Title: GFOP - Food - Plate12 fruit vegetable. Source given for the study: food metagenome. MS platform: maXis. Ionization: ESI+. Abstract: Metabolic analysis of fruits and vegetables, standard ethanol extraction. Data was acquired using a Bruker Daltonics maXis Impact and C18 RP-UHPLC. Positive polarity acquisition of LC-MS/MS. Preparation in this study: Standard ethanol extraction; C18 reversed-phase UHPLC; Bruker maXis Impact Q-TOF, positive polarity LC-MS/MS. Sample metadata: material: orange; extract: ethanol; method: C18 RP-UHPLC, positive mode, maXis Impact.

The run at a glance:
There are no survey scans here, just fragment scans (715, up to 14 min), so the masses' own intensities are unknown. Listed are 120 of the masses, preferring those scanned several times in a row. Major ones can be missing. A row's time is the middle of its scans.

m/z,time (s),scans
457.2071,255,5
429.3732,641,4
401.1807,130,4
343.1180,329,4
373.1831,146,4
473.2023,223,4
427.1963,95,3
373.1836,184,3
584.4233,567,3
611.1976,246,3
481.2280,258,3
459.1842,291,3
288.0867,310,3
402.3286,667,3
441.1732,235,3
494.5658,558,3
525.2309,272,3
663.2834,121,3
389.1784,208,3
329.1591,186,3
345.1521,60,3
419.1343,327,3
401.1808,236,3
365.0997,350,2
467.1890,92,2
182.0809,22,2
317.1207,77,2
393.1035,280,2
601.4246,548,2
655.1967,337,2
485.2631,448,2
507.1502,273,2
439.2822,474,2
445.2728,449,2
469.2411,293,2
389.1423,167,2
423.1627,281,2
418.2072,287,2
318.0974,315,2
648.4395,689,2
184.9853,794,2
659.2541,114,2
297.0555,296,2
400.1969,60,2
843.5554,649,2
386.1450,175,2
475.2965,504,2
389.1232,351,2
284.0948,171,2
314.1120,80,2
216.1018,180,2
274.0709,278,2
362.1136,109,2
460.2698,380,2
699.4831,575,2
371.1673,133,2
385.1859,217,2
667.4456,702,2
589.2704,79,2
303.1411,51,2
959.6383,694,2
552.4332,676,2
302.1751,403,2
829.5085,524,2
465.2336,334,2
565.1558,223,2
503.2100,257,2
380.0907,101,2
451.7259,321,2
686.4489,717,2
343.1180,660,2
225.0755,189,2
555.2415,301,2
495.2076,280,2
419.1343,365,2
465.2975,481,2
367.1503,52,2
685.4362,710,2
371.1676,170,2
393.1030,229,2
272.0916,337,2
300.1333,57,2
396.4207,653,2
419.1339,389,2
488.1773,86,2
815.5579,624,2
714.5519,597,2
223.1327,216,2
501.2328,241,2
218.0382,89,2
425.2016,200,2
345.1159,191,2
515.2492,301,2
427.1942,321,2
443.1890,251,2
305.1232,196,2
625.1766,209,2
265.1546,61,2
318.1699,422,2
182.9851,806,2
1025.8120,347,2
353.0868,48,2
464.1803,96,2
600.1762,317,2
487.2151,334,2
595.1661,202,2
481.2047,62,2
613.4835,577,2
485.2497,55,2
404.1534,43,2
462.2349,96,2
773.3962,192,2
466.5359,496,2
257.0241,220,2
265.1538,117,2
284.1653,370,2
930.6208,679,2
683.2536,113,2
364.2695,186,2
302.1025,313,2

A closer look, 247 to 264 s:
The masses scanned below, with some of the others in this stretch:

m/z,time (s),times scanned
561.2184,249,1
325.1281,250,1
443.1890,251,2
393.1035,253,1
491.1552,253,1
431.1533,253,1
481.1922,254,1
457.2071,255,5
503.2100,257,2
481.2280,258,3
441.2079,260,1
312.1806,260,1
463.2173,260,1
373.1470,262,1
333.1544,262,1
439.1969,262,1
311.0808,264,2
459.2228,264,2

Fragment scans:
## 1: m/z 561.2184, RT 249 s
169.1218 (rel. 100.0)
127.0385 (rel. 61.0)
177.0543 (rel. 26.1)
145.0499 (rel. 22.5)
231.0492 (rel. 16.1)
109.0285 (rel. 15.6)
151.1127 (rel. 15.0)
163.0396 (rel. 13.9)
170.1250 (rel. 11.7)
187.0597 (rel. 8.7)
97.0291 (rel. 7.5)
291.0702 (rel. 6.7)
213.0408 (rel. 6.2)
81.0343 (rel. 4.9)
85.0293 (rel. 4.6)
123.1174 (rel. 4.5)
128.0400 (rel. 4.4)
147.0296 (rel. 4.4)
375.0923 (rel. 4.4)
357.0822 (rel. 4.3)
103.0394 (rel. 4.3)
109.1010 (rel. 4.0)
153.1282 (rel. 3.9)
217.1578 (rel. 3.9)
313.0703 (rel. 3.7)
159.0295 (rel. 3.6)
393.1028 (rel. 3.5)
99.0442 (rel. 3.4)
C25H37O14+; most likely C25H36O14 as [M+H]+. No structure assigned.
Fragment ions:
  m/z 81.0343 C5H5O+
  m/z 85.0293 C4H5O2+
  m/z 97.0291 C5H5O2+
  m/z 103.0394 C4H7O3+
  m/z 109.0285 C6H5O2+
  m/z 123.1174 C9H15+
  m/z 127.0385 C6H7O3+
  m/z 145.0499 C6H9O4+
  m/z 147.0296 C5H7O5+
  m/z 163.0396 C9H7O3+
  m/z 169.1218 C10H17O2+
  m/z 177.0543 C10H9O3+
  m/z 187.0597 C8H11O5+
  m/z 231.0492 C9H11O7+
  m/z 291.0702 C11H15O9+
  m/z 357.0822 C15H17O10+
  m/z 375.0923 C15H19O11+

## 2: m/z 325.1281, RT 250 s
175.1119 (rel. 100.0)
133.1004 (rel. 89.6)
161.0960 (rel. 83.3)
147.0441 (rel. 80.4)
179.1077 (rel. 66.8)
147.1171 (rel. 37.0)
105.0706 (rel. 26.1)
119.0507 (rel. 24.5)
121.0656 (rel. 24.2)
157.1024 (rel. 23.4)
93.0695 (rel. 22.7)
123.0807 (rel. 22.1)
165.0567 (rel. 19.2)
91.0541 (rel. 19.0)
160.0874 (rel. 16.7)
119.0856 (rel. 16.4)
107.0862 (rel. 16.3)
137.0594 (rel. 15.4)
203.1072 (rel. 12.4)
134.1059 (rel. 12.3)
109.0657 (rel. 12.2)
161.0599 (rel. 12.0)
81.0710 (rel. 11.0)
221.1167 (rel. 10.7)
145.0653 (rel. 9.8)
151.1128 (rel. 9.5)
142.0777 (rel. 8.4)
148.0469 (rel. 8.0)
C16H21O7+; most likely C16H20O7 as [M+H]+. No structure assigned.
Fragment ions:
  m/z 91.0541 C7H7+
  m/z 93.0695 C7H9+
  m/z 105.0706 C8H9+
  m/z 107.0862 C8H11+
  m/z 109.0657 C7H9O+
  m/z 119.0856 C9H11+
  m/z 121.0656 C8H9O+
  m/z 123.0807 C8H11O+
  m/z 133.1004 C10H13+
  m/z 137.0594 C8H9O2+
  m/z 145.0653 C10H9O+
  m/z 147.0441 C9H7O2+
  m/z 147.1171 C11H15+
  m/z 160.0874 C11H12O+•
  m/z 161.0599 C10H9O2+
  m/z 161.0960 C11H13O+
  m/z 175.1119 C12H15O+
  m/z 203.1072 C13H15O2+
  m/z 221.1167 C13H17O3+

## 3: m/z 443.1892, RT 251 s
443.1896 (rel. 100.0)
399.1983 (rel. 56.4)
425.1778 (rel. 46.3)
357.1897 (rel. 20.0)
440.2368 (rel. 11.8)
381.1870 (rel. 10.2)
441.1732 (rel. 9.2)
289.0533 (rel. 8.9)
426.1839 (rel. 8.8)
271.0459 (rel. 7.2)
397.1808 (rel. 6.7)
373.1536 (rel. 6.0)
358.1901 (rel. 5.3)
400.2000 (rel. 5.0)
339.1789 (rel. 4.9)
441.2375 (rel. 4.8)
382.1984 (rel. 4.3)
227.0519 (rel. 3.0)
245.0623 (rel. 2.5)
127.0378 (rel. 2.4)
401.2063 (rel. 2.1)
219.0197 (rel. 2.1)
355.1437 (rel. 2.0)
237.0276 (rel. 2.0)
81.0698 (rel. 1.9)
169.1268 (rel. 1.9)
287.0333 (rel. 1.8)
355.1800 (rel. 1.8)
C19H32NaO10+; most likely C19H32O10 as [M+Na]+. No structure assigned.
Fragment ions:
  m/z 227.0519 C8H12NaO6+
  m/z 245.0623 C8H14NaO7+
  m/z 289.0533 C9H14NaO9+
  m/z 381.1870 C18H30NaO7+
  m/z 399.1983 C18H32NaO8+
  m/z 425.1778 C19H30NaO9+
  m/z 443.1896 precursor

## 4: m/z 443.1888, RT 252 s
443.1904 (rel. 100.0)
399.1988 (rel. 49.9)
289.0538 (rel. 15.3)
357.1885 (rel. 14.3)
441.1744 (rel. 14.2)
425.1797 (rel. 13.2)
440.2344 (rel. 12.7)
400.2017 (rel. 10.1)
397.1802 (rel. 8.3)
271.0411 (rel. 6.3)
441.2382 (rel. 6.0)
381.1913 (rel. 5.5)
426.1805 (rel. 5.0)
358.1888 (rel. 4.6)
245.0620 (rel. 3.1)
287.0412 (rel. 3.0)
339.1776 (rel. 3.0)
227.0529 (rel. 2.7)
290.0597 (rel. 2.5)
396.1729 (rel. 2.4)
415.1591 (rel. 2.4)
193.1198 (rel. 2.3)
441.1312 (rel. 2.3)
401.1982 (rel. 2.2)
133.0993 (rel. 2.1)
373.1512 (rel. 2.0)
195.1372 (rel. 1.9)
C19H32NaO10+; most likely C19H32O10 as [M+Na]+. No structure assigned. A better scan would help confirm this.
Fragment ions:
  m/z 193.1198 C10H18NaO2+
  m/z 227.0529 C8H12NaO6+
  m/z 245.0620 C8H14NaO7+
  m/z 271.0411 C9H12NaO8+
  m/z 289.0538 C9H14NaO9+
  m/z 339.1776 C16H28NaO6+
  m/z 357.1885 C16H30NaO7+
  m/z 399.1988 C18H32NaO8+
  m/z 415.1591 C17H28NaO10+
  m/z 425.1797 C19H30NaO9+
  m/z 443.1904 precursor

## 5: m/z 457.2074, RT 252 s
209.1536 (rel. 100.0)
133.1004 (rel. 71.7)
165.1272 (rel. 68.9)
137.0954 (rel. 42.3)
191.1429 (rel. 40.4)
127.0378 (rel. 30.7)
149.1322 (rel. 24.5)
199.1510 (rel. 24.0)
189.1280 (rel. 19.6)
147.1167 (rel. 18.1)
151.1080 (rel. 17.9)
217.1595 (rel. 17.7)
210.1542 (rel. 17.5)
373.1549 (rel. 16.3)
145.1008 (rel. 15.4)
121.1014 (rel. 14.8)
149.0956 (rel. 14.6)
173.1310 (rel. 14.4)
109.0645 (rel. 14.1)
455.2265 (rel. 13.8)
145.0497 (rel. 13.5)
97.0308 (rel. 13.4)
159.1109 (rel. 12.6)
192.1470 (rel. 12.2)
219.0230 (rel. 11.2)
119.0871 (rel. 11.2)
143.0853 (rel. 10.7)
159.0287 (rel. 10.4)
C22H33O10+; most likely C22H32O10 as [M+H]+. No structure assigned. A better scan would help confirm this.
Fragment ions:
  m/z 109.0645 C7H9O+
  m/z 121.1014 C9H13+
  m/z 133.1004 C10H13+
  m/z 137.0954 C9H13O+
  m/z 143.0853 C11H11+
  m/z 145.0497 C6H9O4+
  m/z 145.1008 C11H13+
  m/z 147.1167 C11H15+
  m/z 149.0956 C10H13O+
  m/z 149.1322 C11H17+
  m/z 159.0287 C6H7O5+
  m/z 165.1272 C11H17O+
  m/z 189.1280 C13H17O+
  m/z 191.1429 C13H19O+
  m/z 209.1536 C13H21O2+
  m/z 217.1595 C15H21O+
Candidates for C22H32O10 [M+H]+, with the chance of each:
  0.14 CC1=CC(=O)CC(C)(C)C1C=CC(C)OC1OC(COC(=O)CC(=O)O)C(O)C(O)C1O (in silico)
  0.86 something else

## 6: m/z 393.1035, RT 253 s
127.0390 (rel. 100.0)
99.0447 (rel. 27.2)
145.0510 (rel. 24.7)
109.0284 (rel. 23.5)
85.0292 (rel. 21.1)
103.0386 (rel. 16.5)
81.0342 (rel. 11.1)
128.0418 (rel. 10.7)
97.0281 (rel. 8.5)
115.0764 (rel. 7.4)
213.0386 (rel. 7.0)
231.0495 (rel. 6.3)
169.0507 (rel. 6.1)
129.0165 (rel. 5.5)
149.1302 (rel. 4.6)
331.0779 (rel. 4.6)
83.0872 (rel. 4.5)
The ion is C15H21O12+.
Fragment ions:
  m/z 81.0342 C5H5O+
  m/z 85.0292 C4H5O2+
  m/z 97.0281 C5H5O2+
  m/z 99.0447 C5H7O2+
  m/z 103.0386 C4H7O3+
  m/z 109.0284 C6H5O2+
  m/z 127.0390 C6H7O3+
  m/z 213.0386 C9H9O6+
  m/z 231.0495 C9H11O7+

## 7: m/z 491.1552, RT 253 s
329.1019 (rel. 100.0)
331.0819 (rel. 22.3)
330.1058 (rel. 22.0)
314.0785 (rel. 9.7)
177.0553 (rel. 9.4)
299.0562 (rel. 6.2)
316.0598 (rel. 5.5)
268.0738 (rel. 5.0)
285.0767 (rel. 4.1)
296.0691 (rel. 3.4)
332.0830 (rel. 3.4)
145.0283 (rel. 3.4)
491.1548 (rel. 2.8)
C24H27O11+; most likely C24H26O11 as [M+H]+. No structure assigned.
Fragment ions:
  m/z 177.0553 C10H9O3+
  m/z 285.0767 C16H13O5+
  m/z 299.0562 C16H11O6+
  m/z 329.1019 C18H17O6+
  m/z 331.0819 C17H15O7+
  m/z 491.1548 precursor
Candidates for C24H26O11 [M+H]+, with the chance of each:
  0.16 COc1ccccc1-c1cc(=O)c2c(OC3OC(CO)C(O)C(O)C3O)cc(OC)c(OC)c2o1
  0.84 something else

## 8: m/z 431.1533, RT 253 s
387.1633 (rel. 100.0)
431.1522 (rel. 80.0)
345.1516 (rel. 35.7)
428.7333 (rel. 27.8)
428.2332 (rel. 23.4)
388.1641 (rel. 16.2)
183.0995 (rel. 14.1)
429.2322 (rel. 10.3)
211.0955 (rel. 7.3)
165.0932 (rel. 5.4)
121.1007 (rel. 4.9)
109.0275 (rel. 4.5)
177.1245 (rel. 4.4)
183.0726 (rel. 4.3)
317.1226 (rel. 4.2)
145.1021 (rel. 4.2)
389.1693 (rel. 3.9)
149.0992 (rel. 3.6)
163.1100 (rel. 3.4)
C17H28NaO11+; most likely C17H28O11 as [M+Na]+. No structure assigned.
Fragment ions:
  m/z 109.0275 C6H5O2+
  m/z 121.1007 C9H13+
  m/z 145.1021 C11H13+
  m/z 177.1245 C10H18NaO+
  m/z 183.0995 C8H16NaO3+
  m/z 211.0955 C11H15O4+
  m/z 317.1226 C14H21O8+
  m/z 345.1516 C14H26NaO8+
  m/z 387.1633 C16H28NaO9+
  m/z 431.1522 precursor

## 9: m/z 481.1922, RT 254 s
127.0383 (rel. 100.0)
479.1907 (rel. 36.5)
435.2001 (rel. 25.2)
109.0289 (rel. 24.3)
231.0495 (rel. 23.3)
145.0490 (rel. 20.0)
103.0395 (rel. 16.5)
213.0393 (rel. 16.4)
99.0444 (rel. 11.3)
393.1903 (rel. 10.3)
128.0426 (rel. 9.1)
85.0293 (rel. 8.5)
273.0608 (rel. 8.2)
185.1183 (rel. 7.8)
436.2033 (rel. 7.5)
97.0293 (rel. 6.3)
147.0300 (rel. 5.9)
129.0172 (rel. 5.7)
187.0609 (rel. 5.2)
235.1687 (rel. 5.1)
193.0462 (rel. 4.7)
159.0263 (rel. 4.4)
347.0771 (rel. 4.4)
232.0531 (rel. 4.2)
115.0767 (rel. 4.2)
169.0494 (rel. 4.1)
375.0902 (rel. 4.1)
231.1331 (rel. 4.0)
Best ion formula, uncertain: C20H33O13+.
Fragment ions:
  m/z 85.0293 C4H5O2+
  m/z 97.0293 C5H5O2+
  m/z 99.0444 C5H7O2+
  m/z 103.0395 C4H7O3+
  m/z 109.0289 C6H5O2+
  m/z 127.0383 C6H7O3+
  m/z 129.0172 C5H5O4+
  m/z 145.0490 C6H9O4+
  m/z 169.0494 C8H9O4+
  m/z 187.0609 C8H11O5+
  m/z 213.0393 C9H9O6+
  m/z 231.0495 C9H11O7+
  m/z 235.1687 C15H23O2+
  m/z 273.0608 C11H13O8+

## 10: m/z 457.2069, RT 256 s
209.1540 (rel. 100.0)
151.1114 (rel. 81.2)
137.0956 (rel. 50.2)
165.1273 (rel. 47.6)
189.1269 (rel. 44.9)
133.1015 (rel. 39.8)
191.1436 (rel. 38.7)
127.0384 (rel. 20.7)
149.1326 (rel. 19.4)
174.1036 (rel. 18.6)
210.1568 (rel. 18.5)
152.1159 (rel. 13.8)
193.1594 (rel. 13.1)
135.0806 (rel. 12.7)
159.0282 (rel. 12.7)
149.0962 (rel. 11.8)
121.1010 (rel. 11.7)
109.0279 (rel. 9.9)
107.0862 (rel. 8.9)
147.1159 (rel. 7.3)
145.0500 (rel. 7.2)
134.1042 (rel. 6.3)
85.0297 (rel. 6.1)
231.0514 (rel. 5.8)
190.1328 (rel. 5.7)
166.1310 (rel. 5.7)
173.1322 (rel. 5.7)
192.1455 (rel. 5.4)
The ion is C22H33O10+.
Fragment ions:
  m/z 107.0862 C8H11+
  m/z 109.0279 C6H5O2+
  m/z 121.1010 C9H13+
  m/z 127.0384 C6H7O3+
  m/z 133.1015 C10H13+
  m/z 135.0806 C9H11O+
  m/z 137.0956 C9H13O+
  m/z 145.0500 C6H9O4+
  m/z 147.1159 C11H15+
  m/z 149.0962 C10H13O+
  m/z 149.1326 C11H17+
  m/z 151.1114 C10H15O+
  m/z 159.0282 C6H7O5+
  m/z 165.1273 C11H17O+
  m/z 173.1322 C13H17+
  m/z 174.1036 C12H14O+•
  m/z 189.1269 C13H17O+
  m/z 191.1436 C13H19O+
  m/z 193.1594 C13H21O+
  m/z 209.1540 C13H21O2+

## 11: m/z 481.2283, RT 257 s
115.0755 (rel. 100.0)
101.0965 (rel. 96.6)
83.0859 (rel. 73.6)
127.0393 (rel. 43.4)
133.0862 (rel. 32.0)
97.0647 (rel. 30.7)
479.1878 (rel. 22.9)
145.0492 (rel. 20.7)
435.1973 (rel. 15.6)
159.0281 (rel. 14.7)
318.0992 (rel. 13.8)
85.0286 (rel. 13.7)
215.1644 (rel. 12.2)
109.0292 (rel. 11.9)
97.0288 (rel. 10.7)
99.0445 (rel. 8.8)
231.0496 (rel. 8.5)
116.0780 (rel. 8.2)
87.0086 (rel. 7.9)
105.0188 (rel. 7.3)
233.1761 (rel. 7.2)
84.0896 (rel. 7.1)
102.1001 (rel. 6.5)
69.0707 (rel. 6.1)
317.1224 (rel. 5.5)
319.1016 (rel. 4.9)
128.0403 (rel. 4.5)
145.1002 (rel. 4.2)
C21H37O12+; most likely C21H36O12 as [M+H]+. No structure assigned.
Fragment ions:
  m/z 69.0707 C5H9+
  m/z 83.0859 C6H11+
  m/z 85.0286 C4H5O2+
  m/z 87.0086 C3H3O3+
  m/z 97.0288 C5H5O2+
  m/z 97.0647 C6H9O+
  m/z 99.0445 C5H7O2+
  m/z 101.0965 C6H13O+
  m/z 105.0188 C3H5O4+
  m/z 109.0292 C6H5O2+
  m/z 115.0755 C6H11O2+
  m/z 127.0393 C6H7O3+
  m/z 133.0862 C6H13O3+
  m/z 145.0492 C6H9O4+
  m/z 145.1002 C11H13+
  m/z 159.0281 C6H7O5+
  m/z 215.1644 C12H23O3+
  m/z 231.0496 C9H11O7+
  m/z 317.1224 C14H21O8+

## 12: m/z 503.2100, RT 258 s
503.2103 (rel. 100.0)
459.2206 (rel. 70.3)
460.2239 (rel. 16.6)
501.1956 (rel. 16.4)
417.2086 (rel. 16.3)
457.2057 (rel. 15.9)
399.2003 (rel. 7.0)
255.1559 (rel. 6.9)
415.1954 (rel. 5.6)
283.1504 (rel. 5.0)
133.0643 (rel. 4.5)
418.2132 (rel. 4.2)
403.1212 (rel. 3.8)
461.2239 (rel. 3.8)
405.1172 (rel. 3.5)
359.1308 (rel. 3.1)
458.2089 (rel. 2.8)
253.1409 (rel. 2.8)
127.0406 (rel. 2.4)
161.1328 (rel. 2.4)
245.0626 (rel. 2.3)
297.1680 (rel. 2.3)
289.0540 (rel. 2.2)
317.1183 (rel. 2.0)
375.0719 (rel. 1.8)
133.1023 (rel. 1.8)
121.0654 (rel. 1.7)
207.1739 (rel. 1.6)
Comes out with scan 11, and the two masses fit one molecule, C21H36O12, as [M+H]+ there and [M+Na]+ here. The ion is then C21H36NaO12+.
Fragment ions:
  m/z 133.0643 C9H9O+
  m/z 255.1559 C12H24NaO4+
  m/z 283.1504 C13H24NaO5+
  m/z 359.1308 C14H24NaO9+
  m/z 403.1212 C15H24NaO11+
  m/z 417.2086 C18H34NaO9+
  m/z 457.2057 C20H34NaO10+
  m/z 459.2206 C20H36NaO10+
  m/z 503.2103 precursor

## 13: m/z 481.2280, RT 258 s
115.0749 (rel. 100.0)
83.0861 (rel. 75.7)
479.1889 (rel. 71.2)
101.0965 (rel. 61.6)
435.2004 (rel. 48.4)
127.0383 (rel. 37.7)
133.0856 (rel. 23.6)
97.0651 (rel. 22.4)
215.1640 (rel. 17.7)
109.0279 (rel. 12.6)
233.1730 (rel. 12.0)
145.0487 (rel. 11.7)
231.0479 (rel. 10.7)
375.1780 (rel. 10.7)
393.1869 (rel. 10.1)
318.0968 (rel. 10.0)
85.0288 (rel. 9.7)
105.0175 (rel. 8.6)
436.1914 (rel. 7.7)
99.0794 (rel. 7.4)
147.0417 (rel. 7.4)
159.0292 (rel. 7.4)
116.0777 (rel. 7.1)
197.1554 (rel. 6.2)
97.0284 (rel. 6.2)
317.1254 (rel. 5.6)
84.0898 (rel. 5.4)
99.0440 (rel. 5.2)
C21H37O12+; most likely C21H36O12 as [M+H]+. No structure assigned.
Fragment ions:
  m/z 83.0861 C6H11+
  m/z 85.0288 C4H5O2+
  m/z 97.0284 C5H5O2+
  m/z 97.0651 C6H9O+
  m/z 99.0440 C5H7O2+
  m/z 99.0794 C6H11O+
  m/z 101.0965 C6H13O+
  m/z 105.0175 C3H5O4+
  m/z 109.0279 C6H5O2+
  m/z 115.0749 C6H11O2+
  m/z 127.0383 C6H7O3+
  m/z 133.0856 C6H13O3+
  m/z 145.0487 C6H9O4+
  m/z 159.0292 C6H7O5+
  m/z 215.1640 C12H23O3+

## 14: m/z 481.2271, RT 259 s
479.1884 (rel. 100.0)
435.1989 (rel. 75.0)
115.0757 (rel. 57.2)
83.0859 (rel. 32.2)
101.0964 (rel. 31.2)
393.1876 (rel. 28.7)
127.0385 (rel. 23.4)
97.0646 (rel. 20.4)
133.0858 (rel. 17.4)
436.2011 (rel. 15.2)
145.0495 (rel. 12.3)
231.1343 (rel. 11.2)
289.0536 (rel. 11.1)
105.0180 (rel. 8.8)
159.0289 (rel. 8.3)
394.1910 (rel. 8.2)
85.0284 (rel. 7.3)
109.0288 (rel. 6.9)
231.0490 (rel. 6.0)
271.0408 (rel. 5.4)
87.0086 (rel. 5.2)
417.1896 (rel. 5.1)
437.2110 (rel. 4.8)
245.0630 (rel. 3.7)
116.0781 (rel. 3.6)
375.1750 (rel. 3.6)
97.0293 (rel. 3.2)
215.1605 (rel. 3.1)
C21H37O12+; most likely C21H36O12 as [M+H]+. No structure assigned.

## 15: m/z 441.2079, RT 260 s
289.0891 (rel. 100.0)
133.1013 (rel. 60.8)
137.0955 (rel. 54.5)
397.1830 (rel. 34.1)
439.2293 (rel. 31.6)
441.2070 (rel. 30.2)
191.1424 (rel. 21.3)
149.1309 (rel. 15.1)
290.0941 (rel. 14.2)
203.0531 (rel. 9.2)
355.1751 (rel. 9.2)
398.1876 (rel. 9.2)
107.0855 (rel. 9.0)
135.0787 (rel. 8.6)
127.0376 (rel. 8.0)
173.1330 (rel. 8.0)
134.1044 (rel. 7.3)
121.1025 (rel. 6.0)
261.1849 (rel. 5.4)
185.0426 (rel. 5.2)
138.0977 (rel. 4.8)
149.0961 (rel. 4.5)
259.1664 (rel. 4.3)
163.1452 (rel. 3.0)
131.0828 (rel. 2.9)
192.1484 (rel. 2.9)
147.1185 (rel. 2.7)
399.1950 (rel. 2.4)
Low-mass fragments fit 173.1330 C13H17+, 133.1013 C10H13+, 107.0855 C8H11+.

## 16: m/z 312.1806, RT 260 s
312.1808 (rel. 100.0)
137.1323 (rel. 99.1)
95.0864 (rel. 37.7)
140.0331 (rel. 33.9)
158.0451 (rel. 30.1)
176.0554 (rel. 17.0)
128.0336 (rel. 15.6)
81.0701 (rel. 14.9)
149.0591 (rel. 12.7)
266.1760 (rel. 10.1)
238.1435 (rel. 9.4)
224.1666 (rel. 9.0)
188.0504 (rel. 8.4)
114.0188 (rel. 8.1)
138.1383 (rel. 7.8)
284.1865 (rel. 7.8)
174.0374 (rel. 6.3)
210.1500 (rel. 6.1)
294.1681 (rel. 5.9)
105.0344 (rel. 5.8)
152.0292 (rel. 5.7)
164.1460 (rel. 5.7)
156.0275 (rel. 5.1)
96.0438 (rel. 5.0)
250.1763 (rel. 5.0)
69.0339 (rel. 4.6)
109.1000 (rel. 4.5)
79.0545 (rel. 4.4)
C16H26NO5+; most likely C16H25NO5 as [M+H]+. No structure assigned.
Fragment ions:
  m/z 69.0339 C4H5O+
  m/z 79.0545 C6H7+
  m/z 81.0701 C6H9+
  m/z 95.0864 C7H11+
  m/z 96.0438 C5H6NO+
  m/z 105.0344 C7H5O+
  m/z 114.0188 C4H4NO3+
  m/z 128.0336 C5H6NO3+
  m/z 137.1323 C10H17+
  m/z 149.0591 C9H9O2+
  m/z 158.0451 C6H8NO4+
  m/z 176.0554 C6H10NO5+
  m/z 238.1435 C13H20NO3+
  m/z 266.1760 C15H24NO3+
  m/z 284.1865 C15H26NO4+
  m/z 312.1808 precursor

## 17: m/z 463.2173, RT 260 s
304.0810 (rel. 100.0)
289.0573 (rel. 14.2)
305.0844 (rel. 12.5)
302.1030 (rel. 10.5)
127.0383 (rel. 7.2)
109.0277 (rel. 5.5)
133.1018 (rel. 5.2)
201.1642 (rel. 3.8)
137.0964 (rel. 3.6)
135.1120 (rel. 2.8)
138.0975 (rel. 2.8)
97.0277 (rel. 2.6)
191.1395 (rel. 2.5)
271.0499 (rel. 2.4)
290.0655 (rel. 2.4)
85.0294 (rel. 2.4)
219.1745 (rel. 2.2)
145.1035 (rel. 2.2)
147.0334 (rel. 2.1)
Best ion formula, uncertain: C21H35O11+. Another ion of the same compound would help confirm this.

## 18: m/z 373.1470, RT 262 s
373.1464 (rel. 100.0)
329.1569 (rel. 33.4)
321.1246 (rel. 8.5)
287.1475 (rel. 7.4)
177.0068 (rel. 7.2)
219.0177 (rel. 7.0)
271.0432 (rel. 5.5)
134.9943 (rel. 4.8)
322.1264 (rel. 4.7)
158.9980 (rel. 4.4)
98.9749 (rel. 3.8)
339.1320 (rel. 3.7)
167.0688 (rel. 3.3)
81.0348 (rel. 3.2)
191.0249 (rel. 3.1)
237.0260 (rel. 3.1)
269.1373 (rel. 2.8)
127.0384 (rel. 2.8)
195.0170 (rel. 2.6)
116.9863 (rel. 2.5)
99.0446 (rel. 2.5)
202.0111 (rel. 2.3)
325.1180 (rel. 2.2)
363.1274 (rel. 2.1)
C15H26NaO9+; most likely C15H26O9 as [M+Na]+. No structure assigned.
Fragment ions:
  m/z 99.0446 C5H7O2+
  m/z 127.0384 C6H7O3+
  m/z 269.1373 C14H21O5+
  m/z 271.0432 C9H12NaO8+
  m/z 287.1475 C12H24NaO6+
  m/z 329.1569 C14H26NaO7+
  m/z 373.1464 precursor
Candidates for C15H26O9 [M+Na]+, with the chance of each:
  0.20 CCCCCCOC1OC(COC(=O)CC(=O)O)C(O)C(O)C1O (in silico)
  0.80 something else

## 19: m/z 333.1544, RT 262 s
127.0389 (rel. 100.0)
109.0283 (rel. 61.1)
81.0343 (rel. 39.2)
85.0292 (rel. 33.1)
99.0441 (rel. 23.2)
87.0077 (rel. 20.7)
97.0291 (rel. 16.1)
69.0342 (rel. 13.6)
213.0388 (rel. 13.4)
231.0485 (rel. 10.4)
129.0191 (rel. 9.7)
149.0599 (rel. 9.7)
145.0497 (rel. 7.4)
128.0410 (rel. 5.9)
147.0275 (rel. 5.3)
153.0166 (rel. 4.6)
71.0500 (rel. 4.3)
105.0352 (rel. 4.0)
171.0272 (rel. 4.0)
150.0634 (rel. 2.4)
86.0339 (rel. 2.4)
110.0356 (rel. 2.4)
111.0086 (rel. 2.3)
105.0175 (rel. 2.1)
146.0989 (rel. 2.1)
The ion is C15H25O8+.
Fragment ions:
  m/z 69.0342 C4H5O+
  m/z 71.0500 C4H7O+
  m/z 81.0343 C5H5O+
  m/z 85.0292 C4H5O2+
  m/z 87.0077 C3H3O3+
  m/z 97.0291 C5H5O2+
  m/z 99.0441 C5H7O2+
  m/z 109.0283 C6H5O2+
  m/z 127.0389 C6H7O3+
  m/z 129.0191 C5H5O4+
  m/z 145.0497 C6H9O4+
  m/z 149.0599 C9H9O2+

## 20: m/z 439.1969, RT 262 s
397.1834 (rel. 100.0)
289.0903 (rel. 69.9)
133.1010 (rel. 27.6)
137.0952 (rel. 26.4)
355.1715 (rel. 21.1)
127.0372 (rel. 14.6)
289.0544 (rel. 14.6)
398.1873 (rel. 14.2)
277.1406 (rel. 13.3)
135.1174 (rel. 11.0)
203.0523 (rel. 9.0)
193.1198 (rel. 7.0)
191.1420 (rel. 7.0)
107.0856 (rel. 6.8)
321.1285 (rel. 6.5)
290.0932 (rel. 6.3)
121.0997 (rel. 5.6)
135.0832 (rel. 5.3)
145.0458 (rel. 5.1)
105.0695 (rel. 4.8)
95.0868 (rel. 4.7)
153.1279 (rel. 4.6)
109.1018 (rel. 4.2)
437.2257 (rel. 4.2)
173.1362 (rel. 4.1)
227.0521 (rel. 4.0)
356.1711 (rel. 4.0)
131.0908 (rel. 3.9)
Low-mass fragments fit 135.1174 C10H15+, 133.1010 C10H13+, 107.0856 C8H11+.

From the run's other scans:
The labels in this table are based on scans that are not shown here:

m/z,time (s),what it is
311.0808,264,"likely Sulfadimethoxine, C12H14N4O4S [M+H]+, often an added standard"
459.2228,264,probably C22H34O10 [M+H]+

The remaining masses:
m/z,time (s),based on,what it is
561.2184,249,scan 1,probably C25H36O14 [M+H]+
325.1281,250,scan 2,probably C16H20O7 [M+H]+
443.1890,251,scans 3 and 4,probably C19H32O10 [M+Na]+
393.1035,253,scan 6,C15H21O12+
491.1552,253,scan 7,probably C24H26O11 [M+H]+
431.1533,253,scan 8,probably C17H28O11 [M+Na]+
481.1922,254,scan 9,tentatively C20H33O13+
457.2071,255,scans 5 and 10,probably C22H32O10 [M+H]+
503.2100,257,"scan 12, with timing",probably [M+Na]+ of the molecule that gives 481.2280 (C21H36O12)
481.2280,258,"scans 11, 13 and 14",probably C21H36O12 [M+H]+
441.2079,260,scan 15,unlabelled
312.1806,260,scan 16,probably C16H25NO5 [M+H]+
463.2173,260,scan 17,tentatively C21H35O11+
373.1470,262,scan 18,probably C15H26O9 [M+Na]+
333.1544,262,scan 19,C15H25O8+
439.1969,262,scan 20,unlabelled

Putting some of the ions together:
- At 258 s, 2 masses probably come from one molecule, C21H36O12: 481.2280 [M+H]+ and 503.2100 [M+Na]+.